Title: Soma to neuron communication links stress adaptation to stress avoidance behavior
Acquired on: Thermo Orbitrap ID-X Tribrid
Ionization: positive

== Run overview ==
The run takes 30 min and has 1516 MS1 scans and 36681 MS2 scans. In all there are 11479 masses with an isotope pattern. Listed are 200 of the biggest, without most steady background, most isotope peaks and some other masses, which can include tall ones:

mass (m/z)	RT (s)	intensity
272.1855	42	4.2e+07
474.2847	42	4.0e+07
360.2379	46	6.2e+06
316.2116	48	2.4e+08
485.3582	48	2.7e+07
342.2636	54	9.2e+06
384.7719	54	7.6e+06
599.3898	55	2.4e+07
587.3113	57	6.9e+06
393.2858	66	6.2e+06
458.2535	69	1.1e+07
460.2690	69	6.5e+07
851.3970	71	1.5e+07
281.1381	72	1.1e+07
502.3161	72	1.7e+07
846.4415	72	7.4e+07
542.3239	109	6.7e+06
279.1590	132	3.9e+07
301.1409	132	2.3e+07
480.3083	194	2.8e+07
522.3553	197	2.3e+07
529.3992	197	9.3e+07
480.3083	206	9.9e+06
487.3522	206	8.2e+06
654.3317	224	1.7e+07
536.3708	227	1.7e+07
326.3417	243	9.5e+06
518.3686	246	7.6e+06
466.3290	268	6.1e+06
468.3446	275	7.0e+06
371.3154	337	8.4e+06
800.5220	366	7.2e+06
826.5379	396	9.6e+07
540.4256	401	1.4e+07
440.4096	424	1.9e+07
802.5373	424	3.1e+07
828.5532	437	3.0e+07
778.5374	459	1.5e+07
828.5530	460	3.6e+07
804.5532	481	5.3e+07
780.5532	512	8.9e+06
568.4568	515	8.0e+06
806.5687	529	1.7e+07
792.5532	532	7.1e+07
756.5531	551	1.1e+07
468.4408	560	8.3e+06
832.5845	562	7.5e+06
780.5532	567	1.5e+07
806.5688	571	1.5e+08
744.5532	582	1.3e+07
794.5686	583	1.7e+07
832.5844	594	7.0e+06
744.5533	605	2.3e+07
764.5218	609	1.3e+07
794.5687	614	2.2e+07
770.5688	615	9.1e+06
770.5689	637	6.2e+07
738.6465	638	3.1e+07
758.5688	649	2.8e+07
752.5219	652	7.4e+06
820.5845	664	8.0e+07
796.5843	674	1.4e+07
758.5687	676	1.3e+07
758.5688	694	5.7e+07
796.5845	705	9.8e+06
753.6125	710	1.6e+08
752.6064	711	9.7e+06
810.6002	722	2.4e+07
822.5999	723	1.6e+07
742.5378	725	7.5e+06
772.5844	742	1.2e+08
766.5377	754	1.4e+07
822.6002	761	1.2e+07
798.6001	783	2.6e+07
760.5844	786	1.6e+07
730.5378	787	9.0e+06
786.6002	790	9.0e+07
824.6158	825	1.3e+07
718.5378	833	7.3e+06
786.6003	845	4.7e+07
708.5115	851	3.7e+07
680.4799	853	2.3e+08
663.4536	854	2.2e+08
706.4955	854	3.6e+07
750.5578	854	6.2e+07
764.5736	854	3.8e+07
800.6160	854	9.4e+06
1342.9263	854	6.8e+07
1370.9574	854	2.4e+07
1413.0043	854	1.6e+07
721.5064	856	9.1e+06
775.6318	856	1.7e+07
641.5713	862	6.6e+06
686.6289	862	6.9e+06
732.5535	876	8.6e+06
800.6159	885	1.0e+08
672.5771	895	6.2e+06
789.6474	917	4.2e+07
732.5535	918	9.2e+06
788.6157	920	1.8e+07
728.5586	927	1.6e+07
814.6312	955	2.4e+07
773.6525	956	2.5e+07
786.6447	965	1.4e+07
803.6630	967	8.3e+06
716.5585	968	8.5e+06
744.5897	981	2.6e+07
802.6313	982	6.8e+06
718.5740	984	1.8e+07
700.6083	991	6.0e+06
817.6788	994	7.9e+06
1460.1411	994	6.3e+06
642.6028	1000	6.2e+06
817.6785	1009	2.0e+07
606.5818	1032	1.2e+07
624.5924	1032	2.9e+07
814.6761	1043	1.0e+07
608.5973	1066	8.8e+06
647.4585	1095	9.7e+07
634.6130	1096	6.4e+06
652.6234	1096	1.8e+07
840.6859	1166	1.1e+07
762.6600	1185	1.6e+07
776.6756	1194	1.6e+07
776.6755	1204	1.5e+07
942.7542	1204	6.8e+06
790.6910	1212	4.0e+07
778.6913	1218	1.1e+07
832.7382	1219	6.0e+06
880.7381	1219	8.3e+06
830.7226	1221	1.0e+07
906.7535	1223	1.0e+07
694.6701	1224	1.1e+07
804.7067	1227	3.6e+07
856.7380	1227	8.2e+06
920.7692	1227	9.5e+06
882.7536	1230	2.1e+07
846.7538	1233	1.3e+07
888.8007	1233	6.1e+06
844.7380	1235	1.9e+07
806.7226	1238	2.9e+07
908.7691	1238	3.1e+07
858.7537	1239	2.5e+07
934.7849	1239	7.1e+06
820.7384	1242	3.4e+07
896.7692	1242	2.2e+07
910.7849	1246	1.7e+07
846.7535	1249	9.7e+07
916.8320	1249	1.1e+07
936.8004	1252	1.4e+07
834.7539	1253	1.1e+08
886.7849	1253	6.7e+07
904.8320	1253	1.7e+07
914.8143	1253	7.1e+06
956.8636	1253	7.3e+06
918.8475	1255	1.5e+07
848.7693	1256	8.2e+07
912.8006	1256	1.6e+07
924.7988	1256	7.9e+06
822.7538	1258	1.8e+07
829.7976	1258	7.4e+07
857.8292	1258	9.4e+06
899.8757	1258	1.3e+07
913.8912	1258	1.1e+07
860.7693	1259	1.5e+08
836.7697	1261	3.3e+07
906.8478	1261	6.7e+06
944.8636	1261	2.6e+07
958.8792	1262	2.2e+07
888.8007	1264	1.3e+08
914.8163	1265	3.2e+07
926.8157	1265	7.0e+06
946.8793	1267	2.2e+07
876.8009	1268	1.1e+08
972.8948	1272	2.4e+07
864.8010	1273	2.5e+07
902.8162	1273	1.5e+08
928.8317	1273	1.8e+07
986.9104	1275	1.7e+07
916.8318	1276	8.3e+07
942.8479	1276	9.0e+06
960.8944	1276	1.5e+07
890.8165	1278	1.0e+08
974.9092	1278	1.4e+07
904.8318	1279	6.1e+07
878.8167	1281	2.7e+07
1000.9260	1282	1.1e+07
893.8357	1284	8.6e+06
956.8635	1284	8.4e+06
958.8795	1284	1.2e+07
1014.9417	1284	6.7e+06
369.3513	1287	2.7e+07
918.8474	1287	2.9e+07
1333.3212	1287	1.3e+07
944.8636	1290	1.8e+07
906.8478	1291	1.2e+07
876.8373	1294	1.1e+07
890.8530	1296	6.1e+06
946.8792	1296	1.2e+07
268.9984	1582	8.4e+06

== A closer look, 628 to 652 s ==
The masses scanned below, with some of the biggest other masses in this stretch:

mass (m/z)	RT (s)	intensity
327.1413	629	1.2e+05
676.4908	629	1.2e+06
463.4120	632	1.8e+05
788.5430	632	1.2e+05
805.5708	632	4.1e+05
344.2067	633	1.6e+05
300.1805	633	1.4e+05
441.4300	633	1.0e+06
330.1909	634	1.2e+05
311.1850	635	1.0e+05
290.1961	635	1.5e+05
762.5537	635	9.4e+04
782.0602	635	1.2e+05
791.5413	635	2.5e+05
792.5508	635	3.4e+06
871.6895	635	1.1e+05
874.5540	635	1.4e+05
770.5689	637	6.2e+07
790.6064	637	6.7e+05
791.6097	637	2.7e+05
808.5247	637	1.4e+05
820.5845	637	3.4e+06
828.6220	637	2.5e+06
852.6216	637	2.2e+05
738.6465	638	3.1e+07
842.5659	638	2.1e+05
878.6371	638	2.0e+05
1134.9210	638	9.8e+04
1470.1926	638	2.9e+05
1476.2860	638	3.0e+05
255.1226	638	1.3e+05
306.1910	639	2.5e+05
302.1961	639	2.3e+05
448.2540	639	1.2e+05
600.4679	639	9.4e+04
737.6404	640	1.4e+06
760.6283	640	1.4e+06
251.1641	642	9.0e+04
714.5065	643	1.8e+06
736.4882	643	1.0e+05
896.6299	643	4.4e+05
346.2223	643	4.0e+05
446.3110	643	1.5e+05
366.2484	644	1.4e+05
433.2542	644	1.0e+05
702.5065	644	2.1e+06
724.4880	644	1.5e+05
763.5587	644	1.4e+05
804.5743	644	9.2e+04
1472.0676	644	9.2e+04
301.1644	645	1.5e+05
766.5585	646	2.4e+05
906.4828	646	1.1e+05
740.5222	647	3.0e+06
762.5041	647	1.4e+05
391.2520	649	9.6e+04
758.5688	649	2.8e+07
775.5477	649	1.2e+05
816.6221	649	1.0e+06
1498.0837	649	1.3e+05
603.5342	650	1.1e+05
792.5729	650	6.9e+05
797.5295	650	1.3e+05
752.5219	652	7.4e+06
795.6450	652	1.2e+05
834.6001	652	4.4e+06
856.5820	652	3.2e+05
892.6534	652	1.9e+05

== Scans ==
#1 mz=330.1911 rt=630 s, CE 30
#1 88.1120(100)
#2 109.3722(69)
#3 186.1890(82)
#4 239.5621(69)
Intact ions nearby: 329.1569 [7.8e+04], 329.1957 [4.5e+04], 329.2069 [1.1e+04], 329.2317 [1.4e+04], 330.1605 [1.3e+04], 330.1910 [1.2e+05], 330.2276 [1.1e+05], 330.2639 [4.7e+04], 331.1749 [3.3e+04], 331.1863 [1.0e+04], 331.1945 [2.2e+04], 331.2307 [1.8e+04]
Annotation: Ion formula probably C16H28NO6+. A better scan would help confirm this. Much of the strong signal is not assigned to this ion. The spectrum may be mixed.

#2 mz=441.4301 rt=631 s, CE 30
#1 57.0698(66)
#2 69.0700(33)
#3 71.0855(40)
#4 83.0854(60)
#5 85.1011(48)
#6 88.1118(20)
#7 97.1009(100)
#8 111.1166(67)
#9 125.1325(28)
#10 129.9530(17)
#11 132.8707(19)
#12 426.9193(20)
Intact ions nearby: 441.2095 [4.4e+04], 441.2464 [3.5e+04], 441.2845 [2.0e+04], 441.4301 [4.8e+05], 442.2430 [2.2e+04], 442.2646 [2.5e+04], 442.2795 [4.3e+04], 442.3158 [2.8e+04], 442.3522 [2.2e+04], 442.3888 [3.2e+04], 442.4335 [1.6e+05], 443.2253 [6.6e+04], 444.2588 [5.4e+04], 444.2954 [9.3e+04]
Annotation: Ion formula C28H57O3+; adduct and structure open. Confidence 0.97.
Peaks: 125.1325 C9H17+ | 111.1166 C8H15+ | 97.1009 C7H13+ | 85.1011 C6H13+ | 83.0854 C6H11+ | 71.0855 C5H11+ | 69.0700 C5H9+ | 57.0698 C4H9+

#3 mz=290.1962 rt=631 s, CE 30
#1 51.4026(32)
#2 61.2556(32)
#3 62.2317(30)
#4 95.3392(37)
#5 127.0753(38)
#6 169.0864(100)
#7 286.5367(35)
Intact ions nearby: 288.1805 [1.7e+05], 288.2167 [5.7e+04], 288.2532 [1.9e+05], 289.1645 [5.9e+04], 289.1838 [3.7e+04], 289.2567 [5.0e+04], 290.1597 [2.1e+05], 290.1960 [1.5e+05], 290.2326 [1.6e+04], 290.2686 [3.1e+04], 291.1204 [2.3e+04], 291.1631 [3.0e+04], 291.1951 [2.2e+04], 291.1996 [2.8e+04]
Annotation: Ion formula probably C14H28NO5+. This ion alone may not settle the call. Much of the strong signal is not assigned to this ion. The spectrum may be mixed.

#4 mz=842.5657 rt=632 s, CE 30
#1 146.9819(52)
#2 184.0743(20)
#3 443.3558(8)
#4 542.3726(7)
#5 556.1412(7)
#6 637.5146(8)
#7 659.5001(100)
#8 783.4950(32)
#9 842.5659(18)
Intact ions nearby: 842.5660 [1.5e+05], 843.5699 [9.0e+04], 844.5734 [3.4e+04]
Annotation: C47H82NNaO8P+; most likely C47H82NO8P as [M+Na]+. No structure assigned. Confidence 0.95. Likely class: Glycerophospholipids.
Peaks: 842.5659 precursor | 542.3726 C31H54NNaO3P+ | 146.9819 C2H5NaO4P+

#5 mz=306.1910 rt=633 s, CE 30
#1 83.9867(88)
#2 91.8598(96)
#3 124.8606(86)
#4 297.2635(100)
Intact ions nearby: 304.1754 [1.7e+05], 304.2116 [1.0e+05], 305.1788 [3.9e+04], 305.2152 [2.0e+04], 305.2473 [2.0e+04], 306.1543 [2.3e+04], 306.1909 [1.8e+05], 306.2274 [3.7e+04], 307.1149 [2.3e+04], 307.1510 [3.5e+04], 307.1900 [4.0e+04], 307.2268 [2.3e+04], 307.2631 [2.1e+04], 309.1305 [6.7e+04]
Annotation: Ion formula probably C14H28NO6+. This ion alone may not settle the call. Much of the strong signal is not assigned to this ion.

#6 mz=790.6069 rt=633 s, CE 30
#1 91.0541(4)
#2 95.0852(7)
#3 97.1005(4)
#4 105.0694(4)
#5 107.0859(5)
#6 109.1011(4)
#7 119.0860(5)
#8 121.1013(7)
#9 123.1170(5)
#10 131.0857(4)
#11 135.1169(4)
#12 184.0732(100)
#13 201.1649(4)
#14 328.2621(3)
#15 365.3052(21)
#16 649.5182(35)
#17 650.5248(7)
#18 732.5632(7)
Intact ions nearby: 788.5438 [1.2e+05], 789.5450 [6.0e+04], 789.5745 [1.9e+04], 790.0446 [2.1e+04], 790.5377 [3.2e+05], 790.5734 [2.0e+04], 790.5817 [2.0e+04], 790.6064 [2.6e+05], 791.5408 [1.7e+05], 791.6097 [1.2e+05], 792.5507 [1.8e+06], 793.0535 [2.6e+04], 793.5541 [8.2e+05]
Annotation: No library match. No confident formula. Small ions: 121.1013 C9H13+, 95.0852 C7H11+. The spectrum may be mixed.

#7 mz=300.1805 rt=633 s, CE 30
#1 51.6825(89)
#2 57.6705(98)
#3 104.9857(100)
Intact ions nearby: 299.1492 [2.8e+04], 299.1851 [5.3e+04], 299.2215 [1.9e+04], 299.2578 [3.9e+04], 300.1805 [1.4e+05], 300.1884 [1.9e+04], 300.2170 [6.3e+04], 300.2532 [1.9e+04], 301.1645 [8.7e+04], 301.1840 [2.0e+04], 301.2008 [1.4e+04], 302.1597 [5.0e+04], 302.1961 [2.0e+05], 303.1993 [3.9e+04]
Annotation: Ion formula probably C15H26NO5+. A better scan would help confirm this. Much of the strong signal is not assigned to this ion.

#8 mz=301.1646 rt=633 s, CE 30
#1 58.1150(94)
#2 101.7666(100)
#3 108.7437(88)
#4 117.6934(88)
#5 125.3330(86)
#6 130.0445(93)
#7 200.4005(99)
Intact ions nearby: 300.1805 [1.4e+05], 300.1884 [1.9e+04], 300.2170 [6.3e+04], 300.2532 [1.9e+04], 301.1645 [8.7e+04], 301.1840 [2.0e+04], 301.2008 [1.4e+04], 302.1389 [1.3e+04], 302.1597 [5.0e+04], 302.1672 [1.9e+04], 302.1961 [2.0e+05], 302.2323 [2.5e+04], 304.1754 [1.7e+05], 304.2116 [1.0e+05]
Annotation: Ion formula probably C15H25O6+. This ion alone may not settle the call. Much of the strong signal is not assigned to this ion.

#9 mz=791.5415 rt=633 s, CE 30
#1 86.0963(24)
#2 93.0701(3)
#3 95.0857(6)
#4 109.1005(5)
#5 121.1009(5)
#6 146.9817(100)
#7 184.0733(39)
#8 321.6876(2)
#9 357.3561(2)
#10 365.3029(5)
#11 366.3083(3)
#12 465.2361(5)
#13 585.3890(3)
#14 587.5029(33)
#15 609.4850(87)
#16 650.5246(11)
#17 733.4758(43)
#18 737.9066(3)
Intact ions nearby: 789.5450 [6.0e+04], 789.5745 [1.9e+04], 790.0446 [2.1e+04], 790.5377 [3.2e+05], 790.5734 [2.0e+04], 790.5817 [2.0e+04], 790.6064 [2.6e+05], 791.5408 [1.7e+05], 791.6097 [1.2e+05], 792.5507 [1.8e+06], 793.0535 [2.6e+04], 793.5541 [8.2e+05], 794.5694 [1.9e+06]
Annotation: Ion formula probably C45H77NO8P+. Confidence 0.86. Likely class: Glycerophospholipids. The selected precursor is its M+1 isotope peak.

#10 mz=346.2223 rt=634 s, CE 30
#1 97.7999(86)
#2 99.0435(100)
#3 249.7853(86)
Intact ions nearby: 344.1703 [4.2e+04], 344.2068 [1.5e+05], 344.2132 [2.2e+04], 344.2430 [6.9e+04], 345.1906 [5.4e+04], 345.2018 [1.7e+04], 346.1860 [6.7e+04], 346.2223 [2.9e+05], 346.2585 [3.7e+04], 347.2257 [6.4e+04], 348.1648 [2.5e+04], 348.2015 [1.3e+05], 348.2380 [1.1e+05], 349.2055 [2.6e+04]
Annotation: Ion formula probably C17H32NO6+. This ion alone may not settle the call. Much of the strong signal is not assigned to this ion.

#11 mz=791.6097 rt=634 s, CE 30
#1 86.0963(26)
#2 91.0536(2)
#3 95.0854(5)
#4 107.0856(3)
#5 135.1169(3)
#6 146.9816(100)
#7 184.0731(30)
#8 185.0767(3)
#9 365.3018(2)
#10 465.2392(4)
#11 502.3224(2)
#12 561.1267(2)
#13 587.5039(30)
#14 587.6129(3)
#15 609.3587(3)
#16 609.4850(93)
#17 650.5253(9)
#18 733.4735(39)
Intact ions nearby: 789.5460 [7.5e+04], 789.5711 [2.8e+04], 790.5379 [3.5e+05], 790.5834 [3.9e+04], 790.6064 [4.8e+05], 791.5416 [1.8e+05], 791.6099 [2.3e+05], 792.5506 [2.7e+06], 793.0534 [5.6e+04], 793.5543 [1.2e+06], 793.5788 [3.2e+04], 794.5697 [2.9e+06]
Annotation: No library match. No confident formula. Small ions: 95.0854 C7H11+, 86.0963 C5H12N+.

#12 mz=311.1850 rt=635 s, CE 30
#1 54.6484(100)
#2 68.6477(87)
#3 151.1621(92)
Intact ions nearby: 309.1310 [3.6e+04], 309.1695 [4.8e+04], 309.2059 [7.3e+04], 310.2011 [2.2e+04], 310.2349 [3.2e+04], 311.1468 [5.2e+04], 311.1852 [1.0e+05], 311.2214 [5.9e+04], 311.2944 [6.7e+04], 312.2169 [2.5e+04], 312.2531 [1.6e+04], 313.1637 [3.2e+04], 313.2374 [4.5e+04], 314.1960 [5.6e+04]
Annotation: Ion formula probably C17H27O5+. This ion alone may not settle the call. Much of the strong signal is not assigned to this ion. The spectrum may be mixed.

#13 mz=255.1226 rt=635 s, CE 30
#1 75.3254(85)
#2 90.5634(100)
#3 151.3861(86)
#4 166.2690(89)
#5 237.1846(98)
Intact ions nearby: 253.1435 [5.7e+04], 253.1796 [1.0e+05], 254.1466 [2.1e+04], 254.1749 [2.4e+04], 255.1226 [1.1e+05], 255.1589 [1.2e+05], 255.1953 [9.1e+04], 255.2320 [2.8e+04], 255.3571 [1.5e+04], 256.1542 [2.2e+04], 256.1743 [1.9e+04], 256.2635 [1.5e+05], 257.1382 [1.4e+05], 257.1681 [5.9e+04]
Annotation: Ion formula probably C13H19O5+. This ion alone may not settle the call. Much of the strong signal is not assigned to this ion. The spectrum may be mixed.

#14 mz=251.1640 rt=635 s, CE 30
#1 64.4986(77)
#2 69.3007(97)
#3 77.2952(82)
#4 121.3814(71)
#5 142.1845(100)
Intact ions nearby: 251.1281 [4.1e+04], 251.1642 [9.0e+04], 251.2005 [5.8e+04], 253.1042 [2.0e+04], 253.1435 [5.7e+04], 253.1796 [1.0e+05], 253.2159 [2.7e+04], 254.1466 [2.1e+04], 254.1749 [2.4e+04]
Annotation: Ion formula probably C15H23O3+. A better scan would help confirm this. Much of the strong signal is not assigned to this ion. The spectrum may be mixed.

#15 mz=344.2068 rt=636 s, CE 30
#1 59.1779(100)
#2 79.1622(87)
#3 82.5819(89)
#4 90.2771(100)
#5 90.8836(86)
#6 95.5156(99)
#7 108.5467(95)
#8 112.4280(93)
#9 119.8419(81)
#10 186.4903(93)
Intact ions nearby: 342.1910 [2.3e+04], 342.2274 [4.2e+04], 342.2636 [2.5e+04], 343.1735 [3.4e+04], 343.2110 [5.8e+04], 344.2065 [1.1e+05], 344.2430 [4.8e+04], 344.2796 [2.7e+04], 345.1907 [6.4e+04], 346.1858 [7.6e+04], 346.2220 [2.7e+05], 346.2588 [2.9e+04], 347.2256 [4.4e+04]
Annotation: Ion formula probably C17H30NO6+. This ion alone may not settle the call. Much of the strong signal is not assigned to this ion.

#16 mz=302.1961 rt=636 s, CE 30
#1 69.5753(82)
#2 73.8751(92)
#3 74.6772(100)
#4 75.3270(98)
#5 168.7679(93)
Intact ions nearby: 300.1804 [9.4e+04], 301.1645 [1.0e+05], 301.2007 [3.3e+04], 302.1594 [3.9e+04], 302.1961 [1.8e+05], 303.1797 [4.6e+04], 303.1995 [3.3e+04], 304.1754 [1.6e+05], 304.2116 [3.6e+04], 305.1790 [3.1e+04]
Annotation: Ion formula probably C15H28NO5+. A better scan would help confirm this. Much of the strong signal is not assigned to this ion.

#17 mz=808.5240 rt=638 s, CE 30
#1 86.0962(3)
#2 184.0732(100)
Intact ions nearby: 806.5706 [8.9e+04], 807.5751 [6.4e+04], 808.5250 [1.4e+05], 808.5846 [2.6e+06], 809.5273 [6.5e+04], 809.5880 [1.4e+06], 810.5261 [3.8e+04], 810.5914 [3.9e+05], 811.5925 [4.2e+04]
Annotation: Ion formula C43H80KNO8P+; adduct and structure open. Confidence 0.92. Likely class: Glycerophospholipids. This ion alone may not settle the call.

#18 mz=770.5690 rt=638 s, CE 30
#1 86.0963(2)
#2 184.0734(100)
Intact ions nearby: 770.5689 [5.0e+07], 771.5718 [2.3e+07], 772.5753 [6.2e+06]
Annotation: Elutes with scan 17, and together they fit one molecule, C43H80NO8P, as [M+K]+ there and [M+H]+ here. The ion is then C43H81NO8P+.
Peaks: 184.0734 C5H15NO4P+

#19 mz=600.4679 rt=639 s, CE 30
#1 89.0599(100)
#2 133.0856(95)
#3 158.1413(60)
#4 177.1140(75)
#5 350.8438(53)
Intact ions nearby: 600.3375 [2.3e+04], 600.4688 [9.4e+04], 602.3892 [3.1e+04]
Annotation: Ion formula C30H66NO10+; adduct and structure open. Confidence 1.00.
Peaks: 177.1140 C11H15NO+• | 133.0856 C6H13O3+ | 89.0599 C4H9O2+

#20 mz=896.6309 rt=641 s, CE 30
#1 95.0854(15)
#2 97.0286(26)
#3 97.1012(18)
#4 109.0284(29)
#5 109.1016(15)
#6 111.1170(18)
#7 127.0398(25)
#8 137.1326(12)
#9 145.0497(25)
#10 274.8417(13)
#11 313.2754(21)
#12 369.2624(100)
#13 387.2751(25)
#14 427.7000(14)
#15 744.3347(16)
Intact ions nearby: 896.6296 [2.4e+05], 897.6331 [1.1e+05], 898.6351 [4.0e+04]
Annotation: Ion formula probably C46H90NO15+. Confidence 0.88.
Peaks: 387.2751 C24H37NO3+• | 369.2624 C21H37O5+ | 313.2754 C22H35N+• | 145.0497 C6H9O4+ | 137.1326 C10H17+ | 111.1170 C8H15+ | 109.1016 C8H13+ | 109.0284 C6H5O2+ | 97.1012 C7H13+ | 97.0286 C5H5O2+ | 95.0854 C7H11+

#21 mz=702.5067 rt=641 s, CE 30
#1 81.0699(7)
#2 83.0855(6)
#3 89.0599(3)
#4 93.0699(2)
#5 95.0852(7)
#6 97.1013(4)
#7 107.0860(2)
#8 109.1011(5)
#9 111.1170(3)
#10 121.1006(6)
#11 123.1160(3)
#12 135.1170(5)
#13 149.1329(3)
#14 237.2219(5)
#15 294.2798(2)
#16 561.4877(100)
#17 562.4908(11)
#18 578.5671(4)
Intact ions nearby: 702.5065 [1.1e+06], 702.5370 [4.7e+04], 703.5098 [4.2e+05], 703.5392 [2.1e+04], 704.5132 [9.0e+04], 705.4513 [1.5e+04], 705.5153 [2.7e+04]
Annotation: [M+H]+ of PE 33:2, C38H72NO8P (rule-based lipid annotation).
Peaks: 561.4877 C36H65O4+ (C2H8NO4P lost) | 135.1170 C10H15+ | 121.1006 C9H13+ | 109.1011 C8H13+ | 97.1013 C7H13+ | 95.0852 C7H11+ | 83.0855 C6H11+ | 81.0699 C6H9+

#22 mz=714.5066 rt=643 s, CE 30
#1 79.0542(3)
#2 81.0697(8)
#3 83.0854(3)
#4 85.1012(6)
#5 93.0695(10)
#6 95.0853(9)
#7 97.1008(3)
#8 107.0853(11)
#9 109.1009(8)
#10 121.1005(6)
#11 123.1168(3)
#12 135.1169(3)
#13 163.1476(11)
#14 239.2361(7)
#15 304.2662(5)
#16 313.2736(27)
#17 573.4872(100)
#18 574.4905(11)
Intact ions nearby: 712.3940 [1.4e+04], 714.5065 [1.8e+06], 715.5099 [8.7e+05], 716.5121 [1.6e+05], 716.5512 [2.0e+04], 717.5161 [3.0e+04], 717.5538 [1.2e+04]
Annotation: Level 3: PE 34:3 | C39H72NO8P | [M+H]+. Only the total of carbons and double bonds is known.
Peaks: 573.4872 C37H65O4+ (C2H8NO4P lost) | 313.2736 C19H37O3+ | 239.2361 C16H31O+ | 163.1476 C12H19+ | 121.1005 C9H13+ | 109.1009 C8H13+ | 107.0853 C8H11+ | 95.0853 C7H11+ | 93.0695 C7H9+ | 85.1012 C6H13+ | 81.0697 C6H9+

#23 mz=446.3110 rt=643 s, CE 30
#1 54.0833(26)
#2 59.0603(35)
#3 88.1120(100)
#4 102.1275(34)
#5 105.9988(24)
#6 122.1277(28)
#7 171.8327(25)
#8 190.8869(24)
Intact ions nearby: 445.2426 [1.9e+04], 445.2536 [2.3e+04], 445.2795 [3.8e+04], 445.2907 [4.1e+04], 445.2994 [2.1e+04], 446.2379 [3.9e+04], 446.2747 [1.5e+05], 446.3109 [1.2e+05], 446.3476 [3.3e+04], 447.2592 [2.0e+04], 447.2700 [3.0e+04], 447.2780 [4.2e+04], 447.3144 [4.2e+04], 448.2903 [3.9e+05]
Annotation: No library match. No confident formula. Small ions: 102.1275 C6H16N+, 88.1120 C5H14N+, 59.0603 C2H7N2+. The spectrum may be mixed.

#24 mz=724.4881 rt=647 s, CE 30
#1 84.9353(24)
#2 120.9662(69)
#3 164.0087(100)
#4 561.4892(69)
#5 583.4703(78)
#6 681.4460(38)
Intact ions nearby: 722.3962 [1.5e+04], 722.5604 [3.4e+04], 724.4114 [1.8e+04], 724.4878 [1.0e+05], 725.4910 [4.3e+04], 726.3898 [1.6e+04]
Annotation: C38H72NNaO8P+; most likely C38H72NO8P as [M+Na]+. No structure assigned. Confidence 0.96. Likely class: Glycerophospholipids.
Peaks: 681.4460 C36H67NaO8P+ (C2H5N lost) | 164.0087 C2H8NNaO4P+

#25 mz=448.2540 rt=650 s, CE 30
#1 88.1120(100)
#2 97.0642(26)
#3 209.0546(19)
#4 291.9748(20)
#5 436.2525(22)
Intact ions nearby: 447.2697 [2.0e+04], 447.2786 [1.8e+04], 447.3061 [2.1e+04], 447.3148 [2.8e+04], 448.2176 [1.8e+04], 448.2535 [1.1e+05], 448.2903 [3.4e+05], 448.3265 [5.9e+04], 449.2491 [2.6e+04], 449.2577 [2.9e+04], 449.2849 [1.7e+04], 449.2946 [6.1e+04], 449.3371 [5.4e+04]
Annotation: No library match. No confident formula. Small ions: 97.0642 C6H9O+, 88.1120 C5H14N+. The spectrum may be mixed.

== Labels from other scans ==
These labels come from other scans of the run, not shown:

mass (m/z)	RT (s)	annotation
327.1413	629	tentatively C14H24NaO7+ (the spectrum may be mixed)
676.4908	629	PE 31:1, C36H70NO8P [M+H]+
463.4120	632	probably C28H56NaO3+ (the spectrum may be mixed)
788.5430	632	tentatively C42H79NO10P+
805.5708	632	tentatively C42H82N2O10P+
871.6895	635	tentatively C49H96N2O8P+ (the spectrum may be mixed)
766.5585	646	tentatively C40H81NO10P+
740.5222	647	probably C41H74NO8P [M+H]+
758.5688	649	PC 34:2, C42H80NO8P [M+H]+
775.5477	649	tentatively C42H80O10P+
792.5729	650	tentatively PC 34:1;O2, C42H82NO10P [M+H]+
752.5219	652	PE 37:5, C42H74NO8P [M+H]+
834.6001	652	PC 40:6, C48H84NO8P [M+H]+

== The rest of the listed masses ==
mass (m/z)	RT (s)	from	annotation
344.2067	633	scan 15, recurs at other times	tentatively C17H30NO6+ (the spectrum may be mixed) (perhaps background, or a peak's tail)
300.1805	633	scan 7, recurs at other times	tentatively C15H26NO5+ (the spectrum may be mixed) (perhaps background, or a peak's tail)
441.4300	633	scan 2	C28H57O3+
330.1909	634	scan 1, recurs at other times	tentatively C16H28NO6+ (the spectrum may be mixed) (perhaps background, or a peak's tail)
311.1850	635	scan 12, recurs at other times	tentatively C17H27O5+ (the spectrum may be mixed) (perhaps background, or a peak's tail)
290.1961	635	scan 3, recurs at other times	tentatively C14H28NO5+ (the spectrum may be mixed) (perhaps background, or a peak's tail)
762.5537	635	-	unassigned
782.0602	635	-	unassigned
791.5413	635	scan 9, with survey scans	probably an isotope peak of 790.5377
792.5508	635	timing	probably [M+Na]+ of the molecule that gives 770.5689 (C43H80NO8P)
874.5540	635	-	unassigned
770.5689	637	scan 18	C43H81NO8P+, which with 792.5508 and 808.5247 fits [M+H]+ of C43H80NO8P
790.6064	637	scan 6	unassigned
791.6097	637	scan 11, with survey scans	probably an isotope peak of 790.6064
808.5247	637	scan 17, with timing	probably [M+K]+ of the molecule that gives 770.5689 (C43H80NO8P)
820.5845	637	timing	probably [M+H]+ of the molecule that gives 842.5659 (C47H82NO8P)
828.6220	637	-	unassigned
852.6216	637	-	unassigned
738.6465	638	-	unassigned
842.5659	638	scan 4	probably C47H82NO8P [M+Na]+
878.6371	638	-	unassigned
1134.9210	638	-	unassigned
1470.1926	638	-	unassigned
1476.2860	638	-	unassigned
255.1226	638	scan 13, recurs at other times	tentatively C13H19O5+ (the spectrum may be mixed) (perhaps background, or a peak's tail)
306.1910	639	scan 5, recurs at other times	tentatively C14H28NO6+ (the spectrum may be mixed) (perhaps background, or a peak's tail)
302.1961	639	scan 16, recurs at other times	tentatively C15H28NO5+ (the spectrum may be mixed) (perhaps background, or a peak's tail)
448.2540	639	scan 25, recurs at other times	unassigned (perhaps background, or a peak's tail)
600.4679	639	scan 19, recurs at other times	C30H66NO10+ (perhaps background, or a peak's tail)
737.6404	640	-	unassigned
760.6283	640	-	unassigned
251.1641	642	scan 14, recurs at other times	tentatively C15H23O3+ (the spectrum may be mixed) (perhaps background, or a peak's tail)
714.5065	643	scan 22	PE 34:3, C39H72NO8P [M+H]+
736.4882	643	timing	probably [M+Na]+ of the molecule that gives 714.5065 (PE 34:3)
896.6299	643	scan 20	tentatively C46H90NO15+
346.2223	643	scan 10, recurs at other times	tentatively C17H32NO6+ (the spectrum may be mixed) (perhaps background, or a peak's tail)
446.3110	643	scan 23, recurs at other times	unassigned (perhaps background, or a peak's tail)
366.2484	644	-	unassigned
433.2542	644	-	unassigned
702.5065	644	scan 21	PE 33:2, C38H72NO8P [M+H]+
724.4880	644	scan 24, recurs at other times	probably C38H72NO8P [M+Na]+ (perhaps background, or a peak's tail)
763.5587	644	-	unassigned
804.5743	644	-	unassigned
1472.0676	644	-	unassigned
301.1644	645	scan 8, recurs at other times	tentatively C15H25O6+ (the spectrum may be mixed) (perhaps background, or a peak's tail)
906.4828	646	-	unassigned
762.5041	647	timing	probably [M+Na]+ of the molecule that gives 740.5222 (C41H74NO8P)
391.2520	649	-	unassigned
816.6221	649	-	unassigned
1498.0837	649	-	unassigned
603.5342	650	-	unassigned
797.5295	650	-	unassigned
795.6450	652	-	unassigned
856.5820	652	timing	probably [M+Na]+ of the molecule that gives 834.6001 (PC 40:6)
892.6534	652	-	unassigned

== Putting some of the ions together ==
- At 637 s, 3 masses probably come from one molecule, C43H80NO8P: 770.5689 [M+H]+, 792.5508 [M+Na]+ and 808.5247 [M+K]+.
- At 638 s, 2 masses probably come from one molecule, C47H82NO8P: 842.5659 [M+Na]+ and 820.5845 [M+H]+.
- At 643 s, 2 masses probably come from one molecule, PE 34:3 (C39H72NO8P): 714.5065 [M+H]+ and 736.4882 [M+Na]+.
- At 647 s, 2 masses probably come from one molecule, C41H74NO8P: 740.5222 [M+H]+ and 762.5041 [M+Na]+.
- At 652 s, 2 masses probably come from one molecule, PC 40:6 (C48H84NO8P): 834.6001 [M+H]+ and 856.5820 [M+Na]+.